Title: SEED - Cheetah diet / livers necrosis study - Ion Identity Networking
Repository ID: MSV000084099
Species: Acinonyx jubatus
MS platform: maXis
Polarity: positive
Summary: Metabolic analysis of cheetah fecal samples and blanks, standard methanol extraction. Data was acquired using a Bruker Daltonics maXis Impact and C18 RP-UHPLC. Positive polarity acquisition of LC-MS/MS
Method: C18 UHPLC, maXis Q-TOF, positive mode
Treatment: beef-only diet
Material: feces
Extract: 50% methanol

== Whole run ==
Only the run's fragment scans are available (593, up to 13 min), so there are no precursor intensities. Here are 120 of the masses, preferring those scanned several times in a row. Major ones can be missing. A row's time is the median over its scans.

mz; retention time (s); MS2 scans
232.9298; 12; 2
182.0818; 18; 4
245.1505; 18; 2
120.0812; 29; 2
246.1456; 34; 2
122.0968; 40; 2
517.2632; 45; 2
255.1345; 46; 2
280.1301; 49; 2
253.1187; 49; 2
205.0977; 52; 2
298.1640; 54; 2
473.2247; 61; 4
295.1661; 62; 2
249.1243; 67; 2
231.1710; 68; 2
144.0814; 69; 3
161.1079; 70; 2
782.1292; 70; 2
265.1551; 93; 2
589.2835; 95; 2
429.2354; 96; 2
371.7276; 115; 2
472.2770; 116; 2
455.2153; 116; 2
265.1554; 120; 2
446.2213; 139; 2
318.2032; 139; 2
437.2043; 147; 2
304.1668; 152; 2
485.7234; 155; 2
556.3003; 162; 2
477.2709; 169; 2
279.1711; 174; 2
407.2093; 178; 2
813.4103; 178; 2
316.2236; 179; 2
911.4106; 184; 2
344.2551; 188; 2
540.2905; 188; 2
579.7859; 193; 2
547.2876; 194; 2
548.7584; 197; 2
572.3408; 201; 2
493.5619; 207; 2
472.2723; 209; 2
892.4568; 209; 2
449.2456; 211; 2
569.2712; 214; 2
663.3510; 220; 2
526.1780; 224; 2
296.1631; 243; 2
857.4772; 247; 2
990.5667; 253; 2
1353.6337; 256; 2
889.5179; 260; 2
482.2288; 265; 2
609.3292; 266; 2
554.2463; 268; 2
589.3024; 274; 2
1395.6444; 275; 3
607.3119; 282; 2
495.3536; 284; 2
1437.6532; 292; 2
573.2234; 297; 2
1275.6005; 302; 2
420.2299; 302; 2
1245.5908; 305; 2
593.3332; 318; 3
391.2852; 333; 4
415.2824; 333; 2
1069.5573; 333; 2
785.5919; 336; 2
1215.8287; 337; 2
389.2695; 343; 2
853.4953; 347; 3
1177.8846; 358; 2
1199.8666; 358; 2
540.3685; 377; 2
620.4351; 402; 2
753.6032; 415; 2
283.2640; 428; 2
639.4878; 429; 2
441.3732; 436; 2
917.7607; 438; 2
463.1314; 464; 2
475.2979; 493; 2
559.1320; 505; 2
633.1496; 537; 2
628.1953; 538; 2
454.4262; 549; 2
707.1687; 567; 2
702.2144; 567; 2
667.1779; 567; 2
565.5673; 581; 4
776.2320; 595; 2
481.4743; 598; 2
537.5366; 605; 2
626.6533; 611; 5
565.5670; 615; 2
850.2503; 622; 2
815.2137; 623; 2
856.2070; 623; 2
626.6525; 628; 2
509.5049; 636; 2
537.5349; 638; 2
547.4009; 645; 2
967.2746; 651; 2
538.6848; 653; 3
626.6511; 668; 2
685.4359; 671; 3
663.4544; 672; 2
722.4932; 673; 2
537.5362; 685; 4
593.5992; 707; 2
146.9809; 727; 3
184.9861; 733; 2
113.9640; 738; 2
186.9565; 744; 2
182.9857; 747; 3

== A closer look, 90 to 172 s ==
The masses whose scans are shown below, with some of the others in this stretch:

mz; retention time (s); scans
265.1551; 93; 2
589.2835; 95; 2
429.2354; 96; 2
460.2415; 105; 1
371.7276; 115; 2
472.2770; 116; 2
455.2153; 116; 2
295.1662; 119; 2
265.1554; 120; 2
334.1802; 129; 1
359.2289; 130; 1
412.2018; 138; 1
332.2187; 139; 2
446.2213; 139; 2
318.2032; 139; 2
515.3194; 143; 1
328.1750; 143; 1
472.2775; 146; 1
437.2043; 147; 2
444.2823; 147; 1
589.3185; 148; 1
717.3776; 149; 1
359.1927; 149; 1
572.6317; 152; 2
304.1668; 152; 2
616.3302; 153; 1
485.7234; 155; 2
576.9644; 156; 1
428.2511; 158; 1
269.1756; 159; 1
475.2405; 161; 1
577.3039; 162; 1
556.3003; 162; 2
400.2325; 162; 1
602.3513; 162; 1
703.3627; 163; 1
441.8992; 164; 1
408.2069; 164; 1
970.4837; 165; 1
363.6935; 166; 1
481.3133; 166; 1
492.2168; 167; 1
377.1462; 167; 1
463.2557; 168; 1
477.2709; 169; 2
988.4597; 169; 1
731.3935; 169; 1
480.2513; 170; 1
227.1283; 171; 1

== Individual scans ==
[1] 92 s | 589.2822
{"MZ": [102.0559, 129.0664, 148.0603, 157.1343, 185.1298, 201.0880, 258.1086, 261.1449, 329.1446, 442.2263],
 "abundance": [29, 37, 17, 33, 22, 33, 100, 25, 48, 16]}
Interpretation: Ion C24H41N6O11+, likely [M+H]+ of C24H40N6O11; structure open. (p = 0.95). Likely class: Carboxylic acids and derivatives.
Peaks: 329.1446 C12H25O10+; 261.1449 C11H21N2O5+; 258.1086 C10H16N3O5+; 185.1298 C9H17N2O2+; 157.1343 C8H17N2O+; 148.0603 C5H10NO4+; 129.0664 C5H9N2O2+; 102.0559 C4H8NO2+

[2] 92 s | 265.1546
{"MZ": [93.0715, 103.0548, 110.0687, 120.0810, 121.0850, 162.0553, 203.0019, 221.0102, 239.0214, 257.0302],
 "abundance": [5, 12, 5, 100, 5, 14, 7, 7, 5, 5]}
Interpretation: Ion C14H21N2O3+, likely [M+H]+ of C14H20N2O3; structure open. (p = 0.97). Likely class: Carboxylic acids and derivatives.
Peaks: 162.0553 C9H8NO2+; 120.0810 C8H10N+; 103.0548 C8H7+
Candidates for C14H20N2O3 [M+H]+, with the chance of each: Phenylalanylvaline, CC(C)C(NC(=O)C(N)Cc1ccccc1)C(=O)O (0.17); none of these (0.83)

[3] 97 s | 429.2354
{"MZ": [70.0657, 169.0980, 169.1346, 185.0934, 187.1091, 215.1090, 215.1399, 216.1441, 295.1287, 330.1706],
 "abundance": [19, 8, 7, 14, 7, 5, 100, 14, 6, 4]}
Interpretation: Ion C19H33N4O7+, likely [M+H]+ of C19H32N4O7; structure open. (p = 0.97). Likely class: Polypeptides.
Peaks: 295.1287 C14H19N2O5+; 215.1399 C10H19N2O3+; 187.1091 C8H15N2O3+; 185.0934 C8H13N2O3+; 169.1346 C9H17N2O+; 169.0980 C8H13N2O2+; 70.0657 C4H8N+
Candidates for C19H32N4O7 [M+H]+, with the chance of each: CC(C)C(N)C(=O)NC(CC(=O)O)C(=O)N1CCCC1C(=O)NC(C(=O)O)C(C)C (in silico) (0.22); none of these (0.78)

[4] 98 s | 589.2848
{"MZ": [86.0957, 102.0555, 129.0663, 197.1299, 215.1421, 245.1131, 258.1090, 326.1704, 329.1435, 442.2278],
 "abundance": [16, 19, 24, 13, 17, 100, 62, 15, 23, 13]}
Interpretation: Ion C24H41N6O11+, likely [M+H]+ of C24H40N6O11; structure open. A better scan would help confirm this. (p = 0.86).
Peaks: 258.1090 C10H16N3O5+; 245.1131 C10H17N2O5+; 215.1421 C13H17N3+•; 197.1299 C10H17N2O2+; 129.0663 C5H9N2O2+; 102.0555 C4H8NO2+; 86.0957 C5H12N+

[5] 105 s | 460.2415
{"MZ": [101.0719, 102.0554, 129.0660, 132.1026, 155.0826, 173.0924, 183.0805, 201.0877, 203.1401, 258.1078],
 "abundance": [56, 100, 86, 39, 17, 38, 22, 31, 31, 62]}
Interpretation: Ion C19H34N5O8+, likely [M+H]+ of C19H33N5O8; structure open. (p = 0.98). Likely class: Carboxylic acids and derivatives.
Peaks: 203.1401 C9H19N2O3+; 201.0877 C8H13N2O4+; 183.0805 C13H11O+; 173.0924 C7H13N2O3+; 155.0826 C7H11N2O2+; 132.1026 C6H14NO2+; 129.0660 C5H9N2O2+; 102.0554 C4H8NO2+; 101.0719 C4H9N2O+

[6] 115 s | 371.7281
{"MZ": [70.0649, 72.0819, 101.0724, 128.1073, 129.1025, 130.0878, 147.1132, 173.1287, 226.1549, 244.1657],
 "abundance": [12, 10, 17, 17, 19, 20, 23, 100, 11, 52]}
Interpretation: By mass alone: 147.1132 C6H15N2O2+, 70.0649 C4H8N+. No confident formula. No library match.

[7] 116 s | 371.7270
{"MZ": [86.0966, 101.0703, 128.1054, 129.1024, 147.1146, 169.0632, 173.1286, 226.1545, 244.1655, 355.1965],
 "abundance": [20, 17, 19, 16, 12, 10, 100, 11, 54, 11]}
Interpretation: By mass alone: 86.0966 C5H12N+. No confident formula. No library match.

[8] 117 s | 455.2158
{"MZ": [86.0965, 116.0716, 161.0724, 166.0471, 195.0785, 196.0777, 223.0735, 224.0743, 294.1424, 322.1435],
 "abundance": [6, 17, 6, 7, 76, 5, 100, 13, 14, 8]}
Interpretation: By mass alone: 116.0716 C5H10NO2+, 86.0965 C5H12N+. No confident formula. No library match.

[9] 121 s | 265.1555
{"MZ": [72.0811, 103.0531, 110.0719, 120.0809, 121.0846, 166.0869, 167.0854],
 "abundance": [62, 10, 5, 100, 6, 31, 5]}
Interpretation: Ion C14H21N2O3+, likely [M+H]+ of C14H20N2O3; structure open. (p = 1.00). Likely class: Carboxylic acids and derivatives.
Peaks: 167.0854 C13H11+; 166.0869 C9H12NO2+; 120.0809 C8H10N+; 72.0811 C4H10N+
Candidates for C14H20N2O3 [M+H]+, with the chance of each: Valylphenylalanine, CC(C)C(N)C(=O)NC(Cc1ccccc1)C(=O)O (0.10); none of these (0.90)

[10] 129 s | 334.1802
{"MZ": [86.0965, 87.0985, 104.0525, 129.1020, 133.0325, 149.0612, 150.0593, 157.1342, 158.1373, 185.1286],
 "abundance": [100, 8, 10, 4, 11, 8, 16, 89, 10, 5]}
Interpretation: Tentatively Ala-Leu-Met, CSCCC(NC(=O)C(CC(C)C)NC(=O)C(C)N)C(=O)O or a related isomer (C14H27N3O4S, [M+H]+). (p = 0.51).
Peaks: 185.1286 C9H17N2O2+; 157.1342 C8H17N2O+; 150.0593 C5H12NO2S+; 149.0612 C9H9O2+; 133.0325 C5H9O2S+; 129.1020 C6H13N2O+; 104.0525 C4H10NS+; 86.0965 C5H12N+
Candidates for C14H27N3O4S [M+H]+, with the chance of each: Ala-Leu-Met, CSCCC(NC(=O)C(CC(C)C)NC(=O)C(C)N)C(=O)O (0.10); Ala-Ile-Met, CCC(C)C(NC(=O)C(C)N)C(=O)NC(CCSC)C(=O)O (0.10); none of these (0.80)

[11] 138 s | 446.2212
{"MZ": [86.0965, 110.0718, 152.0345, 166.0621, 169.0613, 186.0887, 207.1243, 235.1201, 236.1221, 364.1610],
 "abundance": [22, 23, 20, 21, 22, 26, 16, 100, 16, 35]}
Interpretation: By mass alone: 169.0613 C7H9N2O3+, 86.0965 C5H12N+. No confident formula. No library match.

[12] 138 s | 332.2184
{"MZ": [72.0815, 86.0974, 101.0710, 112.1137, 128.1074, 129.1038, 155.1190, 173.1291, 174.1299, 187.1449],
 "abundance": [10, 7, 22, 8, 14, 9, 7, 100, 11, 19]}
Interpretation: Ion C15H30N3O5+, likely [M+H]+ of C15H29N3O5; structure open. (p = 0.98). Likely class: Carboxylic acids and derivatives.
Peaks: 187.1449 C9H19N2O2+; 173.1291 C8H17N2O2+; 155.1190 C8H15N2O+; 128.1074 C7H14NO+; 101.0710 C4H9N2O+; 86.0974 C5H12N+; 72.0815 C4H10N+
Candidates for C15H29N3O5 [M+H]+, with the chance of each: Thr-Val-Ile, CCC(C)C(NC(=O)C(NC(=O)C(N)C(C)O)C(C)C)C(=O)O (0.19); Thr-Val-Leu, CC(C)CC(NC(=O)C(NC(=O)C(N)C(C)O)C(C)C)C(=O)O (0.17); none of these (0.64)

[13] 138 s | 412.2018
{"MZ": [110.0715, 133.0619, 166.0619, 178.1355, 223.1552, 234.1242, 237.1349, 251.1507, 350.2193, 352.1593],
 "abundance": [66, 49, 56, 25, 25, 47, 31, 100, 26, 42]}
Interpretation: By mass alone: 110.0715 C5H8N3+. Formula candidates: C18H30N5O4S+ 0.11. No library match.

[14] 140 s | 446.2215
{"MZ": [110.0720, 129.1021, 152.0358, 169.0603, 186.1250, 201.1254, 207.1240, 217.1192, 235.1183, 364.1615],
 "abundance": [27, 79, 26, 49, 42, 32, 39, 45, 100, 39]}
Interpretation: No confident formula. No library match.

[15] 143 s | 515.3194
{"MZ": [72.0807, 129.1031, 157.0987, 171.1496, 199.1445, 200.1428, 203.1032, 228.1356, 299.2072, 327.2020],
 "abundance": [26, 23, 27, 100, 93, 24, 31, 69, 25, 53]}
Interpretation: Ion C23H43N6O7+, likely [M+H]+ of C23H42N6O7; structure open. (p = 0.93).
Peaks: 299.2072 C14H27N4O3+; 228.1356 C10H18N3O3+; 203.1032 C8H15N2O4+; 199.1445 C10H19N2O2+; 171.1496 C9H19N2O+; 129.1031 C6H13N2O+; 72.0807 C4H10N+
Candidates for C23H42N6O7 [M+H]+, with the chance of each: CC(NC(=O)C(NC(=O)CNC(=O)C(C)NC(=O)C(NC(=O)C(N)C(C)C)C(C)C)C(C)C)C(=O)O (in silico) (0.17); none of these (0.83)

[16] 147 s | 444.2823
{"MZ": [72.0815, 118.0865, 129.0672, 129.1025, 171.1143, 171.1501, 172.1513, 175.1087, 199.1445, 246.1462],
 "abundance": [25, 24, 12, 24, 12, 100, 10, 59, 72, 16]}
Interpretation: Ion C20H38N5O6+, likely [M+H]+ of C20H37N5O6; structure open. (p = 0.96). Likely class: Polypeptides.
Peaks: 246.1462 C10H20N3O4+; 199.1445 C10H19N2O2+; 175.1087 C7H15N2O3+; 171.1501 C9H19N2O+; 171.1143 C8H15N2O2+; 129.1025 C6H13N2O+; 129.0672 C5H9N2O2+; 118.0865 C5H12NO2+; 72.0815 C4H10N+
Candidates for C20H37N5O6 [M+H]+, with the chance of each: CC(NC(=O)C(NC(=O)C(N)C(C)C)C(C)C)C(=O)NCC(=O)NC(C(=O)O)C(C)C (in silico) (0.21); none of these (0.79)

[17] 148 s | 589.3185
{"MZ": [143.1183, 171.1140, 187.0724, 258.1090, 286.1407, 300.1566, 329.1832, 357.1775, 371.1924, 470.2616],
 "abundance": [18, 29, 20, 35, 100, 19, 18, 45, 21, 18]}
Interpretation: Ion C25H45N6O10+, likely [M+H]+ of C25H44N6O10; structure open. (p = 1.00). Likely class: Carboxylic acids and derivatives.
Peaks: 470.2616 C21H36N5O7+; 300.1566 C13H22N3O5+; 286.1407 C12H20N3O5+; 258.1090 C10H16N3O5+; 171.1140 C8H15N2O2+; 143.1183 C7H15N2O+

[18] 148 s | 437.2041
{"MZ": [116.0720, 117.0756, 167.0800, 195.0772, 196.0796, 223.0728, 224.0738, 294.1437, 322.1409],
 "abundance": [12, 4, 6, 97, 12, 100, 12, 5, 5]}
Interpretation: Tentative composition C20H29N4O7+. (p = 0.58).
Peaks: 322.1409 C15H20N3O5+; 223.0728 C10H11N2O4+; 195.0772 C9H11N2O3+; 116.0720 C5H10NO2+

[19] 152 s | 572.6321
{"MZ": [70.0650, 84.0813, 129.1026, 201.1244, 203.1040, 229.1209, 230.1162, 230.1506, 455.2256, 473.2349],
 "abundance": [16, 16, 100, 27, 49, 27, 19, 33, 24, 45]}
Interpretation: By mass alone: 84.0813 C5H10N+, 70.0650 C4H8N+. No confident formula. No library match.

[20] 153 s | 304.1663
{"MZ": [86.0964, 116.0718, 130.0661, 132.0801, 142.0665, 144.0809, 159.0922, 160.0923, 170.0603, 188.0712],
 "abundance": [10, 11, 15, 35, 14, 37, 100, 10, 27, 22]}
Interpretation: [M+H]+ of C16H21N3O3; probably tryptophylvaline, CC(C)C(NC(=O)C(N)Cc1c[nH]c2ccccc12)C(=O)O or a near isomer. (p = 0.70). Likely class: Carboxylic acids and derivatives.
Peaks: 188.0712 C11H10NO2+; 170.0603 C11H8NO+; 159.0922 C10H11N2+; 144.0809 C10H10N+; 142.0665 C10H8N+; 130.0661 C9H8N+; 116.0718 C5H10NO2+; 86.0964 C5H12N+

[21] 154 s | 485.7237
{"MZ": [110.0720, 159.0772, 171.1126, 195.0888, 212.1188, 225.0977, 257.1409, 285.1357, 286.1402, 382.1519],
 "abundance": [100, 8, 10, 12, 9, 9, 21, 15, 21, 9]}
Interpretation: By mass alone: 159.0772 C6H11N2O3+. No confident formula. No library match.

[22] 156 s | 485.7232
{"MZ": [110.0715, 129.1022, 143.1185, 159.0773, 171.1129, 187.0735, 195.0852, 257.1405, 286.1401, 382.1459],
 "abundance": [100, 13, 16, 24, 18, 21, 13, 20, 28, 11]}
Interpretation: By mass alone: 143.1185 C7H15N2O+, 110.0715 C5H8N3+. No confident formula. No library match.

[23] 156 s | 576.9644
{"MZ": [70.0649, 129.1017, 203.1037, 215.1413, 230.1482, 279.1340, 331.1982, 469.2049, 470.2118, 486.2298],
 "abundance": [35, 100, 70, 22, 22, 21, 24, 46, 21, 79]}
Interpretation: By mass alone: 70.0649 C4H8N+. No confident formula. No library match.

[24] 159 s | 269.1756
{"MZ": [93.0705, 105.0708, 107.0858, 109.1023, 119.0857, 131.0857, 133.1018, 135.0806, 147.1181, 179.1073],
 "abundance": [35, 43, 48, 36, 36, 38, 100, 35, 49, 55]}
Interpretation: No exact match. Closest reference: Verrucarol, CC1=CC2OC3CC(O)C(C)(C2(CO)CC1)C31CO1 ([M+H]+ 267.1591), shifted by +2.0157 (+H2). So [M+H]+ of C15H24O4. The formula is firmer than the structure.
Peaks: 147.1181 C11H15+; 135.0806 C9H11O+; 133.1018 C10H13+; 131.0857 C10H11+; 119.0857 C9H11+; 109.1023 C8H13+; 107.0858 C8H11+; 105.0708 C8H9+; 93.0705 C7H9+

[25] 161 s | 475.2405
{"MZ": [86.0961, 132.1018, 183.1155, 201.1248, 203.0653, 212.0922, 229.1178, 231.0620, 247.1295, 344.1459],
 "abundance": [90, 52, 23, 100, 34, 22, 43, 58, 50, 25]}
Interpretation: Ion C20H35N4O9+, likely [M+H]+ of C20H34N4O9; structure open. (p = 0.96). Likely class: Polypeptides.
Peaks: 344.1459 C14H22N3O7+; 247.1295 C10H19N2O5+; 231.0620 C8H11N2O6+; 229.1178 C10H17N2O4+; 212.0922 C10H14NO4+; 201.1248 C9H17N2O3+; 132.1018 C6H14NO2+; 86.0961 C5H12N+

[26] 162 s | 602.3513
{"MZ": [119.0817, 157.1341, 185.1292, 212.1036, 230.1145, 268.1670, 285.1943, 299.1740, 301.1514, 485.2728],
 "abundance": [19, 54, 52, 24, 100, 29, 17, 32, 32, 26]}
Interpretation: Ion C26H48N7O9+, likely [M+H]+ of C26H47N7O9; structure open. (p = 0.94).
Peaks: 485.2728 C21H37N6O7+; 268.1670 C13H22N3O3+; 212.1036 C9H14N3O3+; 185.1292 C9H17N2O2+; 157.1341 C8H17N2O+; 119.0817 C4H11N2O2+

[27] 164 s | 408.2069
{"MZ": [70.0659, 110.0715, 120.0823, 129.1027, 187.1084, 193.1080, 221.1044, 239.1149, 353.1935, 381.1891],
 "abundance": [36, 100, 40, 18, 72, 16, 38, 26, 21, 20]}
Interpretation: By mass alone: 129.1027 C6H13N2O+, 110.0715 C5H8N3+, 70.0659 C4H8N+. No confident formula. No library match.

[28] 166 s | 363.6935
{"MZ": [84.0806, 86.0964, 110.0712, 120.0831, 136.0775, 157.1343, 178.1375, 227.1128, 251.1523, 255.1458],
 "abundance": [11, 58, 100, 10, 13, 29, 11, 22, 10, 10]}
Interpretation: By mass alone: 157.1343 C8H17N2O+, 110.0712 C5H8N3+, 86.0964 C5H12N+, 84.0806 C5H10N+. No confident formula. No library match.

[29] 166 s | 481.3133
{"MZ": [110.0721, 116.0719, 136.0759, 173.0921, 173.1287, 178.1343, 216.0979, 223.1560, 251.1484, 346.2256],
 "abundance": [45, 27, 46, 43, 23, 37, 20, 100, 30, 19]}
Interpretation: Ion C23H41N6O5+, likely [M+H]+ of C23H40N6O5; structure open. A better scan would help confirm this. (p = 0.87).
Peaks: 346.2256 C18H28N5O2+; 216.0979 C8H14N3O4+; 178.1343 C10H16N3+; 173.1287 C8H17N2O2+; 173.0921 C7H13N2O3+; 136.0759 C8H10NO+; 116.0719 C5H10NO2+; 110.0721 C5H8N3+

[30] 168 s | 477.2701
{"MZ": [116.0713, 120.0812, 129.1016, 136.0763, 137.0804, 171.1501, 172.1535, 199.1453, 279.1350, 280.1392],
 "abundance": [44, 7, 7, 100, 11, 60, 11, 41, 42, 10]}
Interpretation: Ion C24H37N4O6+, likely [M+H]+ of C24H36N4O6; structure open. (p = 0.97).
Peaks: 279.1350 C14H19N2O4+; 199.1453 C10H19N2O2+; 171.1501 C9H19N2O+; 136.0763 C8H10NO+; 120.0812 C8H10N+; 116.0713 C5H10NO2+
Candidates for C24H36N4O6 [M+H]+, with the chance of each: CC(C)C(N)C(=O)NC(C(=O)NC(Cc1ccc(O)cc1)C(=O)N1CCCC1C(=O)O)C(C)C (in silico) (0.22); none of these (0.78)

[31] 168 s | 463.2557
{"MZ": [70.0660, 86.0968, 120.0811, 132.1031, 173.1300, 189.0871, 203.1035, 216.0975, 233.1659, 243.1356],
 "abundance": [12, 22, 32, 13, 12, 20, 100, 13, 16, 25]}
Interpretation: Ion C23H35N4O6+, likely [M+H]+ of C23H34N4O6; structure open. (p = 0.93). Likely class: Polypeptides.
Peaks: 243.1356 C11H19N2O4+; 233.1659 C14H21N2O+; 216.0975 C8H14N3O4+; 203.1035 C8H15N2O4+; 189.0871 C7H13N2O4+; 173.1300 C8H17N2O2+; 132.1031 C6H14NO2+; 120.0811 C8H10N+; 86.0968 C5H12N+; 70.0660 C4H8N+
Candidates for C23H34N4O6 [M+H]+, with the chance of each: CCC(C)C(NC(=O)C(N)Cc1ccccc1)C(=O)N1CCCC1C(=O)NC(CO)C(=O)O (in silico) (0.07); CC(C)CC(NC(=O)C(N)Cc1ccccc1)C(=O)N1CCCC1C(=O)NC(CO)C(=O)O (in silico) (0.03); none of these (0.90)

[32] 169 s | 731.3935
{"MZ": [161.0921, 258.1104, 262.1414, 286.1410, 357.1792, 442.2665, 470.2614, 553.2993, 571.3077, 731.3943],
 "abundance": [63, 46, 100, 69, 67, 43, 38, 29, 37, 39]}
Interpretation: By mass alone: 161.0921 C6H13N2O3+. Formula candidates: C42H55N2O9+ 0.11. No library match.

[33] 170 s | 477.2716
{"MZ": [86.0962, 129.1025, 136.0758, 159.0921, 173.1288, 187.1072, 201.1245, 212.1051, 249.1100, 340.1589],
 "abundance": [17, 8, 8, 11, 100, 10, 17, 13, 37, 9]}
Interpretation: Ion C24H37N4O6+, likely [M+H]+ of C24H36N4O6; structure open. A better scan would help confirm this. (p = 0.93).
Peaks: 249.1100 C9H17N2O6+; 212.1051 C11H16O4+•; 201.1245 C9H17N2O3+; 173.1288 C8H17N2O2+; 159.0921 C10H11N2+; 136.0758 C8H10NO+; 129.1025 C6H13N2O+; 86.0962 C5H12N+
Candidates for C24H36N4O6 [M+H]+, with the chance of each: CC(C)C(N)C(=O)NC(C(=O)NC(Cc1ccc(O)cc1)C(=O)N1CCCC1C(=O)O)C(C)C (in silico) (0.19); none of these (0.81)

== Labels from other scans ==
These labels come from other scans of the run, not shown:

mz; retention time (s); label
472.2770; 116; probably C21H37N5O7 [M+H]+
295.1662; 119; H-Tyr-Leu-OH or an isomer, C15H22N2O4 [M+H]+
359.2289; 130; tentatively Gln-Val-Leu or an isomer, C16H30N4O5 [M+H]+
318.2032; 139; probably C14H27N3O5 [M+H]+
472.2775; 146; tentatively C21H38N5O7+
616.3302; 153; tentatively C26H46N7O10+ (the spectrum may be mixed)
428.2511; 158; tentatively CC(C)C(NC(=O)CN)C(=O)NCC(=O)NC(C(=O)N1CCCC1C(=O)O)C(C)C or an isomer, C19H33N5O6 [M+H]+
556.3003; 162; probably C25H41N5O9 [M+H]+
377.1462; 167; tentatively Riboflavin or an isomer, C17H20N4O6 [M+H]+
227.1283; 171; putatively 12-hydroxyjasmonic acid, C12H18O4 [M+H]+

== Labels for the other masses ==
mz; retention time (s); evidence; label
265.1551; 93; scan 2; probably C14H20N2O3 [M+H]+
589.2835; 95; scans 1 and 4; probably C24H40N6O11 [M+H]+
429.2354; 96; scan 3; probably C19H32N4O7 [M+H]+
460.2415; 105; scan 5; probably C19H33N5O8 [M+H]+
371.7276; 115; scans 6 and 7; unlabelled
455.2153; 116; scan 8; unlabelled
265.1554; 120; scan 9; probably C14H20N2O3 [M+H]+
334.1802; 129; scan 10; tentatively Ala-Leu-Met or an isomer, C14H27N3O4S [M+H]+
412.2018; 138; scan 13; unlabelled
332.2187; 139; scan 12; probably C15H29N3O5 [M+H]+
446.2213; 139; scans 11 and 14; unlabelled
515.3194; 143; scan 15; probably C23H42N6O7 [M+H]+
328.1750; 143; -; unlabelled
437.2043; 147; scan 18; tentatively C20H29N4O7+
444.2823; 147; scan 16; probably C20H37N5O6 [M+H]+
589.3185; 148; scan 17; probably C25H44N6O10 [M+H]+
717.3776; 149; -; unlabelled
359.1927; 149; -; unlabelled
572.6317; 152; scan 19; unlabelled
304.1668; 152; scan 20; likely tryptophylvaline or an isomer, C16H21N3O3 [M+H]+
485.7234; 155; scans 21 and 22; unlabelled
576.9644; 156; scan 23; unlabelled
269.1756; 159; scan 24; probably C15H24O4 [M+H]+
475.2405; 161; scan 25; probably C20H34N4O9 [M+H]+
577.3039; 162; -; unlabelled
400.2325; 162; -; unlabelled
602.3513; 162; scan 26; probably C26H47N7O9 [M+H]+
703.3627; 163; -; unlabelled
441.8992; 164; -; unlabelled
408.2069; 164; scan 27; unlabelled
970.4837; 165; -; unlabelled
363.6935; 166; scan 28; unlabelled
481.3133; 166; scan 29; probably C23H40N6O5 [M+H]+
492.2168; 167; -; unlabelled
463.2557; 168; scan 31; probably C23H34N4O6 [M+H]+
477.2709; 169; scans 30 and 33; probably C24H36N4O6 [M+H]+
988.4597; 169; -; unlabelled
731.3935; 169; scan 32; unlabelled
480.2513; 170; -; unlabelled